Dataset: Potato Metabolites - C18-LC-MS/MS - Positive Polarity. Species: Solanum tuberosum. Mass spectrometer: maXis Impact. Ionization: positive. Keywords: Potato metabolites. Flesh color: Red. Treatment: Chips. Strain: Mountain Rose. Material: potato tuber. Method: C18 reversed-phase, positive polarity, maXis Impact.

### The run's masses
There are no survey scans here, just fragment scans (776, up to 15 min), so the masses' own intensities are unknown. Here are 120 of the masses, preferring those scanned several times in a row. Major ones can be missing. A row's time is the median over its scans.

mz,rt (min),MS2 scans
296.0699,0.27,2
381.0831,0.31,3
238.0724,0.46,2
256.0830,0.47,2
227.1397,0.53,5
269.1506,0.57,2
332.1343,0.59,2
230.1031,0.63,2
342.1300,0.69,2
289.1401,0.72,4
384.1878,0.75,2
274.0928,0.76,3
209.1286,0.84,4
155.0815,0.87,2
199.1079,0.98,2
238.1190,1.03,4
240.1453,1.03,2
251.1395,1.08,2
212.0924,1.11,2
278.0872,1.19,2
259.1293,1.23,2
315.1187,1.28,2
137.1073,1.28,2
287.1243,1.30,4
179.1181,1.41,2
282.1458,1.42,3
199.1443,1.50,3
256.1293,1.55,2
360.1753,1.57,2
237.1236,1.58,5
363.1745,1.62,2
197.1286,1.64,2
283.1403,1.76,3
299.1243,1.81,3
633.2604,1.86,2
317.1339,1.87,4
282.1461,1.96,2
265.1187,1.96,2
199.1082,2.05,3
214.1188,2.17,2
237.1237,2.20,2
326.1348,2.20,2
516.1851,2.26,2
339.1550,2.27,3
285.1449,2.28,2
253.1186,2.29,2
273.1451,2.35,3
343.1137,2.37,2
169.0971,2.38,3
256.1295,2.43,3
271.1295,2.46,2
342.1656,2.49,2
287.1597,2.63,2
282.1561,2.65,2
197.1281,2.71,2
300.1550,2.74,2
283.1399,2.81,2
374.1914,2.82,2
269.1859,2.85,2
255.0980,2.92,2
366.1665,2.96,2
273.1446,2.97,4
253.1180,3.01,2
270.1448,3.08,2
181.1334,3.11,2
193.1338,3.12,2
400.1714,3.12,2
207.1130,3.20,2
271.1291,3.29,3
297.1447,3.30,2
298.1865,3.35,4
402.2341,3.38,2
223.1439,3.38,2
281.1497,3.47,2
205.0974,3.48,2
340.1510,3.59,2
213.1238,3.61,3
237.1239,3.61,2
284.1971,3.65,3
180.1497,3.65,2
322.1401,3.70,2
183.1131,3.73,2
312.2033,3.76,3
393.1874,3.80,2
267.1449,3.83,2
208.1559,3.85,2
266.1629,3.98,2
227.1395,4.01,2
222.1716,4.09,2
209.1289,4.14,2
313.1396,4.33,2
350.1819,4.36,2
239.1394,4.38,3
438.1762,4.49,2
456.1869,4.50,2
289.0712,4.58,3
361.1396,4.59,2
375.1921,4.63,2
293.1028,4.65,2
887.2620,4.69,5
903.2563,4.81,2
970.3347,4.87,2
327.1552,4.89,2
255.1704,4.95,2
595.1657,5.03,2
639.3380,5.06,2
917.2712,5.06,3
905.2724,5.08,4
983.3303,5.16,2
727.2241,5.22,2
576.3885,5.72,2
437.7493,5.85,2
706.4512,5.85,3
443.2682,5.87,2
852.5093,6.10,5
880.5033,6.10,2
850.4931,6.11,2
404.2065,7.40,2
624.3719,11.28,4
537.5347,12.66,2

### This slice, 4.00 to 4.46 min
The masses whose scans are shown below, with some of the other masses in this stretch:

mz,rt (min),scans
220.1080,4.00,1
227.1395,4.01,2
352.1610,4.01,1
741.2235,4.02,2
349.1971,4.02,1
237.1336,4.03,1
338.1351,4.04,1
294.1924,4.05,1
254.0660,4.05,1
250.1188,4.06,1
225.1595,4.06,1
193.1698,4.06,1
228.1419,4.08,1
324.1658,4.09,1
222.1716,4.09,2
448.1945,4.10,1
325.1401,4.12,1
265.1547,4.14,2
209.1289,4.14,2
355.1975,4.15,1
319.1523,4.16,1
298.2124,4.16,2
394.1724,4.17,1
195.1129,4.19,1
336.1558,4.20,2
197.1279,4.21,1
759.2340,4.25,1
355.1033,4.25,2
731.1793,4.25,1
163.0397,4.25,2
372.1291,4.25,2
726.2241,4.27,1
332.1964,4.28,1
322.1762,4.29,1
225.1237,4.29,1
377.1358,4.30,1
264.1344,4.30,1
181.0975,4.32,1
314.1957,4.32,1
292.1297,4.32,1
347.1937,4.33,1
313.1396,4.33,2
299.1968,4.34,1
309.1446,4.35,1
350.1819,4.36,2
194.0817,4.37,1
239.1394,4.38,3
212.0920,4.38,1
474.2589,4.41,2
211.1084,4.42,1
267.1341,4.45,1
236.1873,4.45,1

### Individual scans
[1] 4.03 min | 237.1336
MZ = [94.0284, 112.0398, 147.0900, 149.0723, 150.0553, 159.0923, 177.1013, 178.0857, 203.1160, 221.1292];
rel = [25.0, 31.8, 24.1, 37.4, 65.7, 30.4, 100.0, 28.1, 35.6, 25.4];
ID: Tentative composition C11H17N4O2+. The call may need more than this one scan.

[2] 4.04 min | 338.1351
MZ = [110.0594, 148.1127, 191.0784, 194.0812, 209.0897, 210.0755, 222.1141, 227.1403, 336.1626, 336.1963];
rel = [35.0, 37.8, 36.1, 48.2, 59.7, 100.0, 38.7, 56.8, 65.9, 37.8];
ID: Tentative composition C15H20N3O6+. A better scan would help confirm this. Confidence 0.80.
Peak assignments: 110.0594 C6H8NO+ | 148.1127 C10H14N+ | 194.0812 C10H12NO3+ | 210.0755 C10H12NO4+

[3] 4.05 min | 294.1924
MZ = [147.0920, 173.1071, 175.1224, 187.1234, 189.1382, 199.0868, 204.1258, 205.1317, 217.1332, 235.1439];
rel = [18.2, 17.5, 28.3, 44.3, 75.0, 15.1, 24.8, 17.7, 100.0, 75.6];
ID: No confident match or formula.

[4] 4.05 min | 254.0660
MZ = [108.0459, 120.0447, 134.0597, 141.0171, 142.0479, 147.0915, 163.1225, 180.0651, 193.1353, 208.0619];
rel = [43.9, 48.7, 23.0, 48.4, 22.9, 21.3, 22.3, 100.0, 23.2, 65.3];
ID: Ion formula C11H12NO6+; adduct and structure open.

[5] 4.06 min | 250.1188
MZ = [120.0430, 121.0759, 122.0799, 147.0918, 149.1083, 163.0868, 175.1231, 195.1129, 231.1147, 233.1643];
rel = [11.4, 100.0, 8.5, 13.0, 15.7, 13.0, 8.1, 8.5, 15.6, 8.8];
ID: Tentative composition C12H16N3O3+. Confidence 0.57.
Peak assignments: 121.0759 C7H9N2+ | 149.1083 C9H13N2+ | 163.0868 C9H11N2O+ | 175.1231 C11H15N2+ | 195.1129 C10H15N2O2+

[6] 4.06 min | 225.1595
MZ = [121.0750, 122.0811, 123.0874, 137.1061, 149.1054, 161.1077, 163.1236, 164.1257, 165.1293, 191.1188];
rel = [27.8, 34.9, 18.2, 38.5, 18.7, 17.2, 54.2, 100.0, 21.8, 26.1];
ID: Ion C12H21N2O2+, likely [M+H]+ of C12H20N2O2; structure open. Some main peaks are unassigned, so the spectrum may be mixed.

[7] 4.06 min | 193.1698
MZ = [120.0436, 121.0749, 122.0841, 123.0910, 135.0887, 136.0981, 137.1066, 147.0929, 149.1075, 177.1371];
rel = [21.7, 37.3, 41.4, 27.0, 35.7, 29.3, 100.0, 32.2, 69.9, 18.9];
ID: Ion C12H21N2+, likely [M+H]+ of C12H20N2; structure open.

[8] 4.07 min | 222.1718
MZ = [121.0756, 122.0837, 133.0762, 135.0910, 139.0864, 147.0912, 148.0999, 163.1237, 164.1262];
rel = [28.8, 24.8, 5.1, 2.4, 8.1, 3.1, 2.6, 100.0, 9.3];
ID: Ion C11H20N5+, likely [M+H]+ of C11H19N5; structure open. Confidence 0.99. Class: Diazines.
Peak assignments: 121.0756 C7H9N2+ | 122.0837 C7H10N2+• | 133.0762 C8H9N2+ | 163.1237 C10H15N2+

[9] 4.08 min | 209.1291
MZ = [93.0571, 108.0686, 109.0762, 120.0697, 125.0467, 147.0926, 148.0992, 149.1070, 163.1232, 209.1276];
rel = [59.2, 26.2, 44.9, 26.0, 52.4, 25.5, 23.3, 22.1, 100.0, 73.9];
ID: Ion formula C11H17N2O2+; adduct and structure open. Confidence 0.99. Class: Carboxylic acids and derivatives.
Peak assignments: 93.0571 C6H7N+• | 108.0686 C6H8N2+• | 109.0762 C6H9N2+ | 125.0467 C6H7NO2+• | 148.0992 C9H12N2+• | 149.1070 C9H13N2+ | 163.1232 C10H15N2+ | 209.1276 C11H17N2O2+ (precursor)

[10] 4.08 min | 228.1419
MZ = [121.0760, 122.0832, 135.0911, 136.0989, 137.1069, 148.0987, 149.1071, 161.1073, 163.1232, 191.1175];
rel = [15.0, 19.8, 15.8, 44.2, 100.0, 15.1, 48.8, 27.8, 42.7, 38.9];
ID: Ion C11H19N2O3+, likely [M+H]+ of C11H18N2O3; structure open. The selected precursor is its M+1 isotope peak. Confidence 0.92.

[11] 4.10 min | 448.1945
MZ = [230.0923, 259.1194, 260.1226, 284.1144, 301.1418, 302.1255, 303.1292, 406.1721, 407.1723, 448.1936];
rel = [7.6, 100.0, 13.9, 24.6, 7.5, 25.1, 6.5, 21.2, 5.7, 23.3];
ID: Tentatively NC1=NC2NCC(CNc3ccc(C(=O)NC(CCC(=O)O)C(=O)O)cc3)NC2C(=O)N1 (C19H25N7O6, [M+H]+). Confidence 0.57. Class: Carboxylic acids and derivatives.
Structure candidates for C19H25N7O6 [M+H]+, most likely first: NC1=NC2NCC(CNc3ccc(C(=O)NC(CCC(=O)O)C(=O)O)cc3)NC2C(=O)N1: 0.57 | not listed: 0.43
Peak assignments: 230.0923 C12H12N3O2+ | 302.1255 C14H16N5O3+ | 406.1721 C18H24N5O6+ | 448.1936 C19H26N7O6+ (precursor)

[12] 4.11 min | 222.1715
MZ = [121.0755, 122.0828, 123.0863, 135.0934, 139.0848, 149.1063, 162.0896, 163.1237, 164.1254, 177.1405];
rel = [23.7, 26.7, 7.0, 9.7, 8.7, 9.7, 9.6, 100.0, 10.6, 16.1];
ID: Ion C11H20N5+, likely [M+H]+ of C11H19N5; structure open. A better scan would help confirm this. Confidence 0.93.
Peak assignments: 121.0755 C7H9N2+ | 122.0828 C7H10N2+• | 149.1063 C9H13N2+ | 163.1237 C10H15N2+

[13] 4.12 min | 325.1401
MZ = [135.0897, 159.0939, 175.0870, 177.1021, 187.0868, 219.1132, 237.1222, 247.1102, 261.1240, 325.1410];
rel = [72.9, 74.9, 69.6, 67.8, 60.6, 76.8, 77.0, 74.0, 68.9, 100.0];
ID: Tentative composition C15H21N2O6+. Confidence 0.56.
Peak assignments: 175.0870 C10H11N2O+ | 177.1021 C10H13N2O+ | 187.0868 C11H11N2O+ | 219.1132 C12H15N2O2+ | 237.1222 C12H17N2O3+ | 261.1240 C14H17N2O3+ | 325.1410 C15H21N2O6+ (precursor)

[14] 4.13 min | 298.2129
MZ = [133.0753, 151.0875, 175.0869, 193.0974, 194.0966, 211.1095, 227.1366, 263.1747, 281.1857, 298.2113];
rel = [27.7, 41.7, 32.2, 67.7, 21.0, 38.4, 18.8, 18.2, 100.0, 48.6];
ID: Tentative composition C15H28N3O3+.

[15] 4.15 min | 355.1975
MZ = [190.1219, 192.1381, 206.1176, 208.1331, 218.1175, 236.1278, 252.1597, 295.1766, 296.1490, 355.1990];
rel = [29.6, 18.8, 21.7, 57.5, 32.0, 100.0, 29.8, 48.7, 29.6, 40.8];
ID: Tentative formulas, best first: C16H27N4O5+, score 0.11. Neutral losses: C2H4O2 to 295.1766.

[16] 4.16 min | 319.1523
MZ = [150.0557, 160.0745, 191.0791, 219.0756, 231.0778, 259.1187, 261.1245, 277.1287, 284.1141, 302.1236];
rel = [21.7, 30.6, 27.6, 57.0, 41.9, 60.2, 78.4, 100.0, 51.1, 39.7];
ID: Tentative composition C14H19N6O3+. A better scan would help confirm this. Confidence 0.71.
Peak assignments: 150.0557 C8H8NO2+ | 191.0791 C8H9N5O+• | 219.0756 C11H11N2O3+ | 231.0778 C12H11N2O3+ | 259.1187 C13H15N4O2+ | 277.1287 C13H17N4O3+ | 284.1141 C14H14N5O2+ | 302.1236 C14H16N5O3+

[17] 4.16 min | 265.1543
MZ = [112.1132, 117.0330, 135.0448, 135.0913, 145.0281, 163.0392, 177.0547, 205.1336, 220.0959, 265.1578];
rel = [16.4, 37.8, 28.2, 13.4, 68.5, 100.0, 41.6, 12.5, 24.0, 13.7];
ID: Ion C14H21N2O3+, likely [M+H]+ of C14H20N2O3; structure open. Confidence 0.80.
Structure candidates for C14H20N2O3 [M+H]+, most likely first: CN(C)CCCNC(=O)C=Cc1ccc(O)c(O)c1: 0.15 | Feruloylputrescine, COc1cc(C=CC(=O)NCCCCN)ccc1O: 0.13 | not listed: 0.72
Peak assignments: 112.1132 C7H14N+ | 117.0330 C8H5O+ | 135.0448 C8H7O2+ | 145.0281 C9H5O2+ | 163.0392 C9H7O3+ | 177.0547 C10H9O3+ | 205.1336 C12H17N2O+ | 220.0959 C12H14NO3+

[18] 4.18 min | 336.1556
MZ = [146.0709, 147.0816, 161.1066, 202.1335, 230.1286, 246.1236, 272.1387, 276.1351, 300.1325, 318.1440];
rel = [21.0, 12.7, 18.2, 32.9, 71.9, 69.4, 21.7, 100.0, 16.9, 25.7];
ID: Tentative formulas, best first: C16H22N3O5+, score 0.84. Top candidate: [M+H]+ of C16H21N3O5. Assuming C16H22N3O5+: fragments: 318.1440 C16H20N3O4+, 300.1325 C16H18N3O3+, 276.1351 C14H18N3O3+, 272.1387 C15H18N3O2+, 246.1236 C13H16N3O2+, 230.1286 C13H16N3O+, 202.1335 C12H16N3+, 161.1066 C10H13N2+, 146.0709 C8H8N3+. Neutral losses: H2O to 318.1440, 2 H2O to 300.1325, C2H4O2 to 276.1351, CH2O2 + H2O to 272.1387.

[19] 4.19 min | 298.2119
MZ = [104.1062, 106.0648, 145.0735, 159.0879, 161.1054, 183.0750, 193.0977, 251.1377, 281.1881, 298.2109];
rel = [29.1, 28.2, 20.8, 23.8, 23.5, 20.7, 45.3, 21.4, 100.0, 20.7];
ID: Tentative composition C15H28N3O3+. A better scan would help confirm this.

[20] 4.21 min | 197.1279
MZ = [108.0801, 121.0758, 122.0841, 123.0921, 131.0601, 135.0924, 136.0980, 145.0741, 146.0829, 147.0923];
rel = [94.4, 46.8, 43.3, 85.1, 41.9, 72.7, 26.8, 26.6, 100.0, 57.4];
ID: Ion C10H17N2O2+, likely [M+H]+ of C10H16N2O2; structure open. Confidence 0.76.
Structure candidates for C10H16N2O2 [M+H]+, most likely first: 2-[6-ethyl-5-(2-hydroxyethyl)pyrazin-2-yl]ethanol, CCc1nc(CCO)cnc1CCO: 0.19 | not listed: 0.81
Peak assignments: 108.0801 C7H10N+ | 121.0758 C7H9N2+ | 122.0841 C7H10N2+• | 123.0921 C7H11N2+ | 131.0601 C8H7N2+ | 146.0829 C9H10N2+•

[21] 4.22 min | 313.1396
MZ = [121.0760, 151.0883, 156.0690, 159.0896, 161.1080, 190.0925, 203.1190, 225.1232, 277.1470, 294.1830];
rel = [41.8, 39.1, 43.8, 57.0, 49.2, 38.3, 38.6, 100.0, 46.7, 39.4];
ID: Tentative composition C14H21N2O6+. A better scan would help confirm this.

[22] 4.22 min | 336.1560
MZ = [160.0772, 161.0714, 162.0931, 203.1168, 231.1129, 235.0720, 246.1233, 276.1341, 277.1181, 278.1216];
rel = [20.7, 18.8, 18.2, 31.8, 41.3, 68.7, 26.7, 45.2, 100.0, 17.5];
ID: Tentative formulas, best first: C16H22N3O5+, score 0.32. Neutral losses: C2H4O2 to 276.1341.

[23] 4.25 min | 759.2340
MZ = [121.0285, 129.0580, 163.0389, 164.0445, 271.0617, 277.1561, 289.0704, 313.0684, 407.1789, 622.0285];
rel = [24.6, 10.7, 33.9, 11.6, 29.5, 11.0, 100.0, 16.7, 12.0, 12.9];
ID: Tentative composition C33H43O20+. Confidence 0.88.
Peak assignments: 121.0285 C7H5O2+ | 163.0389 C9H7O3+ | 271.0617 C15H11O5+ | 289.0704 C15H13O6+ | 313.0684 C17H13O6+ | 407.1789 C32H23+

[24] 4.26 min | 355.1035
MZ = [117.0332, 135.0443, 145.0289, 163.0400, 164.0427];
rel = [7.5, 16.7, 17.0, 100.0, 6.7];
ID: Chlorogenic Acid, C16H18O9, [M+H]+, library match (level 2). SMILES O=C(C=Cc1ccc(O)c(O)c1)OC1CC(O)(C(=O)O)CC(O)C1O Could also be Cryptochlorogenic acid (O=C(C=Cc1ccc(O)c(O)c1)OC1C(O)CC(O)(C(=O)O)CC1O).
Peak assignments: 117.0332 C8H5O+ | 135.0443 C8H7O2+ | 145.0289 C9H5O2+ | 163.0400 C9H7O3+

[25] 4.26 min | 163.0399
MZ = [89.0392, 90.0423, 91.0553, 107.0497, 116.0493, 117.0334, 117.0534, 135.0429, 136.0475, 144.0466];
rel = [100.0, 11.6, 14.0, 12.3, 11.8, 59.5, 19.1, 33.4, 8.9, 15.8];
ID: Ion formula C9H7O3+; adduct and structure open. Confidence 1.00.
Peak assignments: 89.0392 C7H5+ | 91.0553 C7H7+ | 107.0497 C7H7O+ | 117.0334 C8H5O+ | 135.0429 C8H7O2+

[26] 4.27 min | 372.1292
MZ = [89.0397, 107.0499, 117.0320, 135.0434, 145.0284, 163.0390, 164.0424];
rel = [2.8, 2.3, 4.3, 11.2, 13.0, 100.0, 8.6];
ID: Appears at about the same time as scan 24, and together they fit one molecule, C16H18O9, as [M+H]+ there and [M+NH4]+ here. The ion is then C16H22NO9+.
Structure candidates for C16H18O9 [M+NH4]+, most likely first: Chlorogenic Acid, O=C(C=Cc1ccc(O)c(O)c1)OC1CC(O)(C(=O)O)CC(O)C1O: 0.10 | not listed: 0.90
Peak assignments: 135.0434 C8H7O2+ | 145.0284 C9H5O2+ | 163.0390 C9H7O3+

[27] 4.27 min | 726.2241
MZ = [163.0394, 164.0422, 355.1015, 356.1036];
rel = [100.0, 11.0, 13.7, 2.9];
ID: Comes out with scan 24, and the two masses fit one molecule, C16H18O9, as [M+H]+ there and [2M+NH4]+ here. [2M+NH4]+ of C16H18O9; a weak lead is Chlorogenic Acid, O=C(C=Cc1ccc(O)c(O)c1)OC1CC(O)(C(=O)O)CC(O)C1O or something close to it. This ion alone may not settle the call. Confidence 0.62.
Peak assignments: 163.0394 C9H7O3+ | 355.1015 C16H19O9+

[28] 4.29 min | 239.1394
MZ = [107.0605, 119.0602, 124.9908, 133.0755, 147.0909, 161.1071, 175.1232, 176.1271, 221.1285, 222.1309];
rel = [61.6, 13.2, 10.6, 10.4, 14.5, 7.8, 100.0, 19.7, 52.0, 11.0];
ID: Ion C12H19N2O3+, likely [M+H]+ of C12H18N2O3; structure open. Confidence 0.97.
Peak assignments: 107.0605 C6H7N2+ | 119.0602 C7H7N2+ | 133.0755 C8H9N2+ | 161.1071 C10H13N2+ | 175.1232 C11H15N2+ | 221.1285 C12H17N2O2+

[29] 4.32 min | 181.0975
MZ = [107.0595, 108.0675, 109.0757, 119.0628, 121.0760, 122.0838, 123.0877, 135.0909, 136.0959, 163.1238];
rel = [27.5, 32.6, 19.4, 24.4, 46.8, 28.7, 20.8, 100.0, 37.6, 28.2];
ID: Ion formula C9H13N2O2+; adduct and structure open. Confidence 1.00.
Peak assignments: 107.0595 C6H7N2+ | 108.0675 C6H8N2+• | 109.0757 C6H9N2+ | 121.0760 C7H9N2+ | 122.0838 C7H10N2+•

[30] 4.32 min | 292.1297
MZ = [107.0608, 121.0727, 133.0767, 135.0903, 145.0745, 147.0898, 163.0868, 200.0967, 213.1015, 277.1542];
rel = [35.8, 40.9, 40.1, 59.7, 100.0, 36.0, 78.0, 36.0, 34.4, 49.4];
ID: Ion C14H18N3O4+, likely [M+H]+ of C14H17N3O4; structure open. Confidence 0.80.
Peak assignments: 107.0608 C6H7N2+ | 133.0767 C8H9N2+ | 163.0868 C9H11N2O+ | 213.1015 C13H13N2O+

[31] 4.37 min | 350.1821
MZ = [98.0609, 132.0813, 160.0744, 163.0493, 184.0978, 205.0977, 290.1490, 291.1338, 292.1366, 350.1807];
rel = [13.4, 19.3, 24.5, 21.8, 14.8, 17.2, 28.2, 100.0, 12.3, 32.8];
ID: Ion C16H24N5O4+, likely [M+H]+ of C16H23N5O4; structure open. Confidence 0.76.
Peak assignments: 98.0609 C5H8NO+ | 132.0813 C9H10N+ | 163.0493 C8H7N2O2+ | 184.0978 C9H14NO3+ | 205.0977 C11H13N2O2+ | 290.1490 C15H20N3O3+ | 291.1338 C15H19N2O4+ | 350.1807 C16H24N5O4+ (precursor)

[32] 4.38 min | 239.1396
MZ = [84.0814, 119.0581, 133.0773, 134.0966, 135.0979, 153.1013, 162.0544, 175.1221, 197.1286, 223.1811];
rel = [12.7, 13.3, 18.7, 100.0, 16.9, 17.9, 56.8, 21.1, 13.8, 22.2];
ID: Tentative composition C12H19N2O3+. Confidence 0.57.
Peak assignments: 84.0814 C5H10N+ | 134.0966 C9H12N+ | 153.1013 C8H13N2O+ | 162.0544 C9H8NO2+ | 175.1221 C11H15N2+ | 197.1286 C10H17N2O2+

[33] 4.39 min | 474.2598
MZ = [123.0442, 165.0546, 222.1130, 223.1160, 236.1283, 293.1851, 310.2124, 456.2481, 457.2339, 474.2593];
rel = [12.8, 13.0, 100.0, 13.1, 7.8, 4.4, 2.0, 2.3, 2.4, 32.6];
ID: [M+H]+ of C25H35N3O6, probably Di-dihydrocaffeoyl spermidine, O=C(CCc1ccc(O)c(O)c1)NCCCCNCCCNC(=O)CCc1ccc(O)c(O)c1. Confidence 0.80. Class: Phenols.
Structure candidates for C25H35N3O6 [M+H]+, most likely first: Di-dihydrocaffeoyl spermidine, O=C(CCc1ccc(O)c(O)c1)NCCCCNCCCNC(=O)CCc1ccc(O)c(O)c1: 0.80 | NCCCCN(CCCNC(=O)CCc1ccc(O)c(O)c1)C(=O)CCc1ccc(O)c(O)c1: 0.06 | NCCCNCCCCN(C(=O)CCc1ccc(O)c(O)c1)C(=O)CCc1ccc(O)c(O)c1: 0.03 | NCCCN(CCCCNC(=O)CCc1ccc(O)c(O)c1)C(=O)CCc1ccc(O)c(O)c1: 0.03 | not listed: 0.08
Peak assignments: 123.0442 C7H7O2+ from *Cc1ccc(O)c(O)c1 | 165.0546 C9H9O3+ from *C(=O)CCc1ccc(O)c(O)c1 | 222.1130 C12H16NO3+ from *CCCNC(=O)CCc1ccc(O)c(O)c1 | 236.1283 C13H18NO3+ from *CCCCNC(=O)CCc1ccc(O)c(O)c1 | 293.1851 C16H25N2O3+ | 474.2593 C25H36N3O6+ (precursor)

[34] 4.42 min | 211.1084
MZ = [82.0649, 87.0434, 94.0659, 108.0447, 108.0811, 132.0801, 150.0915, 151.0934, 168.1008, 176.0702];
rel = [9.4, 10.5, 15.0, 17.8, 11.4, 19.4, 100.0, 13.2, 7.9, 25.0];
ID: Ion C10H15N2O3+, likely [M+H]+ of C10H14N2O3; structure open. Confidence 0.95.
Peak assignments: 82.0649 C5H8N+ | 87.0434 C4H7O2+ | 94.0659 C6H8N+ | 108.0447 C6H6NO+ | 108.0811 C7H10N+ | 132.0801 C9H10N+ | 150.0915 C9H12NO+ | 168.1008 C9H14NO2+ | 176.0702 C10H10NO2+

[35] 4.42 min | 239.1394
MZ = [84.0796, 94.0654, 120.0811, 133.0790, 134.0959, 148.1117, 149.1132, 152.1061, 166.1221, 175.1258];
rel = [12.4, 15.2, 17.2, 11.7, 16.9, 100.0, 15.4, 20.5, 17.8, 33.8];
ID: Ion C12H19N2O3+, likely [M+H]+ of C12H18N2O3; structure open. A better scan would help confirm this. Confidence 0.88.
Peak assignments: 84.0796 C5H10N+ | 94.0654 C6H8N+ | 120.0811 C8H10N+ | 134.0959 C9H12N+ | 148.1117 C10H14N+ | 152.1061 C9H14NO+ | 166.1221 C10H16NO+

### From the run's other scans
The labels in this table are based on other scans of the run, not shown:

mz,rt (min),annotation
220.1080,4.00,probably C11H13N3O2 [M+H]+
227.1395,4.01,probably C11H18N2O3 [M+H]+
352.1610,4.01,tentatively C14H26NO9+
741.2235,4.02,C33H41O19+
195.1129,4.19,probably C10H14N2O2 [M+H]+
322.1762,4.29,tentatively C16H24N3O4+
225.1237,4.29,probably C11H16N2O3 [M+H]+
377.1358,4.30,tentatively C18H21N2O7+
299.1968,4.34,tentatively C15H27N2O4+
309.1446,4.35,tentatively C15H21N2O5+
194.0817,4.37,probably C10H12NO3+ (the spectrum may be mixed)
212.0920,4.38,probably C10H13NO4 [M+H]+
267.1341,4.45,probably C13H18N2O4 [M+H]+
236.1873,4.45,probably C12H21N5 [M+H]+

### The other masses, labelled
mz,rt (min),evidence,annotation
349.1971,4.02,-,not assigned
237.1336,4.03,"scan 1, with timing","tentatively C11H17N4O2+, though it may just be [M+2Na-H]+ of the molecule that gives 193.1698 (C12H20N2)"
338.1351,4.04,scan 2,tentatively C15H20N3O6+
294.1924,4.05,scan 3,not assigned
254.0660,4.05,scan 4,probably C11H12NO6+
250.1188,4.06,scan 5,tentatively C12H16N3O3+
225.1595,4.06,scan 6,probably C12H20N2O2 [M+H]+ (the spectrum may be mixed)
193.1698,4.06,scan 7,probably C12H20N2 [M+H]+
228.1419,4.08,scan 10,perhaps an isotope peak of C11H19N2O3+
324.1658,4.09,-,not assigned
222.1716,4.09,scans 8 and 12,probably C11H19N5 [M+H]+
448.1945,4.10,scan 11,"tentatively NC1=NC2NCC(CNc3ccc(C(=O)NC(CCC(=O)O)C(=O)O)cc3)NC2C(=O)N1, C19H25N7O6 [M+H]+"
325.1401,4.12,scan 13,tentatively C15H21N2O6+
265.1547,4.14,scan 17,probably C14H20N2O3 [M+H]+
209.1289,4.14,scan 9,C11H17N2O2+
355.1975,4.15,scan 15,not assigned
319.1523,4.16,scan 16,tentatively C14H19N6O3+
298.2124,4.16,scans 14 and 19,tentatively C15H28N3O3+
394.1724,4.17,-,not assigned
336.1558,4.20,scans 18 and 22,not assigned
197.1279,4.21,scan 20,probably C10H16N2O2 [M+H]+
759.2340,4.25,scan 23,tentatively C33H43O20+
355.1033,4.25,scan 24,"putatively Chlorogenic Acid or an isomer, C16H18O9 [M+H]+"
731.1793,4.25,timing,probably [2M+Na]+ of the molecule that gives 355.1033 (putatively Chlorogenic Acid or an isomer)
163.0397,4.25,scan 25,C9H7O3+
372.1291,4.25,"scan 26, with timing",probably [M+NH4]+ of the molecule that gives 355.1033 (putatively Chlorogenic Acid or an isomer)
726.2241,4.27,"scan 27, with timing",probably [2M+NH4]+ of the molecule that gives 355.1033 (putatively Chlorogenic Acid or an isomer)
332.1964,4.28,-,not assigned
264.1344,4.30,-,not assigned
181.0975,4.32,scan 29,C9H13N2O2+
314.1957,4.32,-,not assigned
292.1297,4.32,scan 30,probably C14H17N3O4 [M+H]+
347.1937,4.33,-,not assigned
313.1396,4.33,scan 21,tentatively C14H21N2O6+
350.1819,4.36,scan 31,probably C16H23N5O4 [M+H]+
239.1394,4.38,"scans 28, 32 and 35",probably C12H18N2O3 [M+H]+
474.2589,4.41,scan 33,"likely Di-dihydrocaffeoyl spermidine, C25H35N3O6 [M+H]+"
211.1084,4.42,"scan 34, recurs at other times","probably C10H14N2O3 [M+H]+ (perhaps background, or a peak's tail)"

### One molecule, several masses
- At 4.25 min, 4 masses probably come from one molecule, putatively Chlorogenic Acid or an isomer (C16H18O9): 355.1033 [M+H]+, 372.1291 [M+NH4]+, 731.1793 [2M+Na]+ and 726.2241 [2M+NH4]+.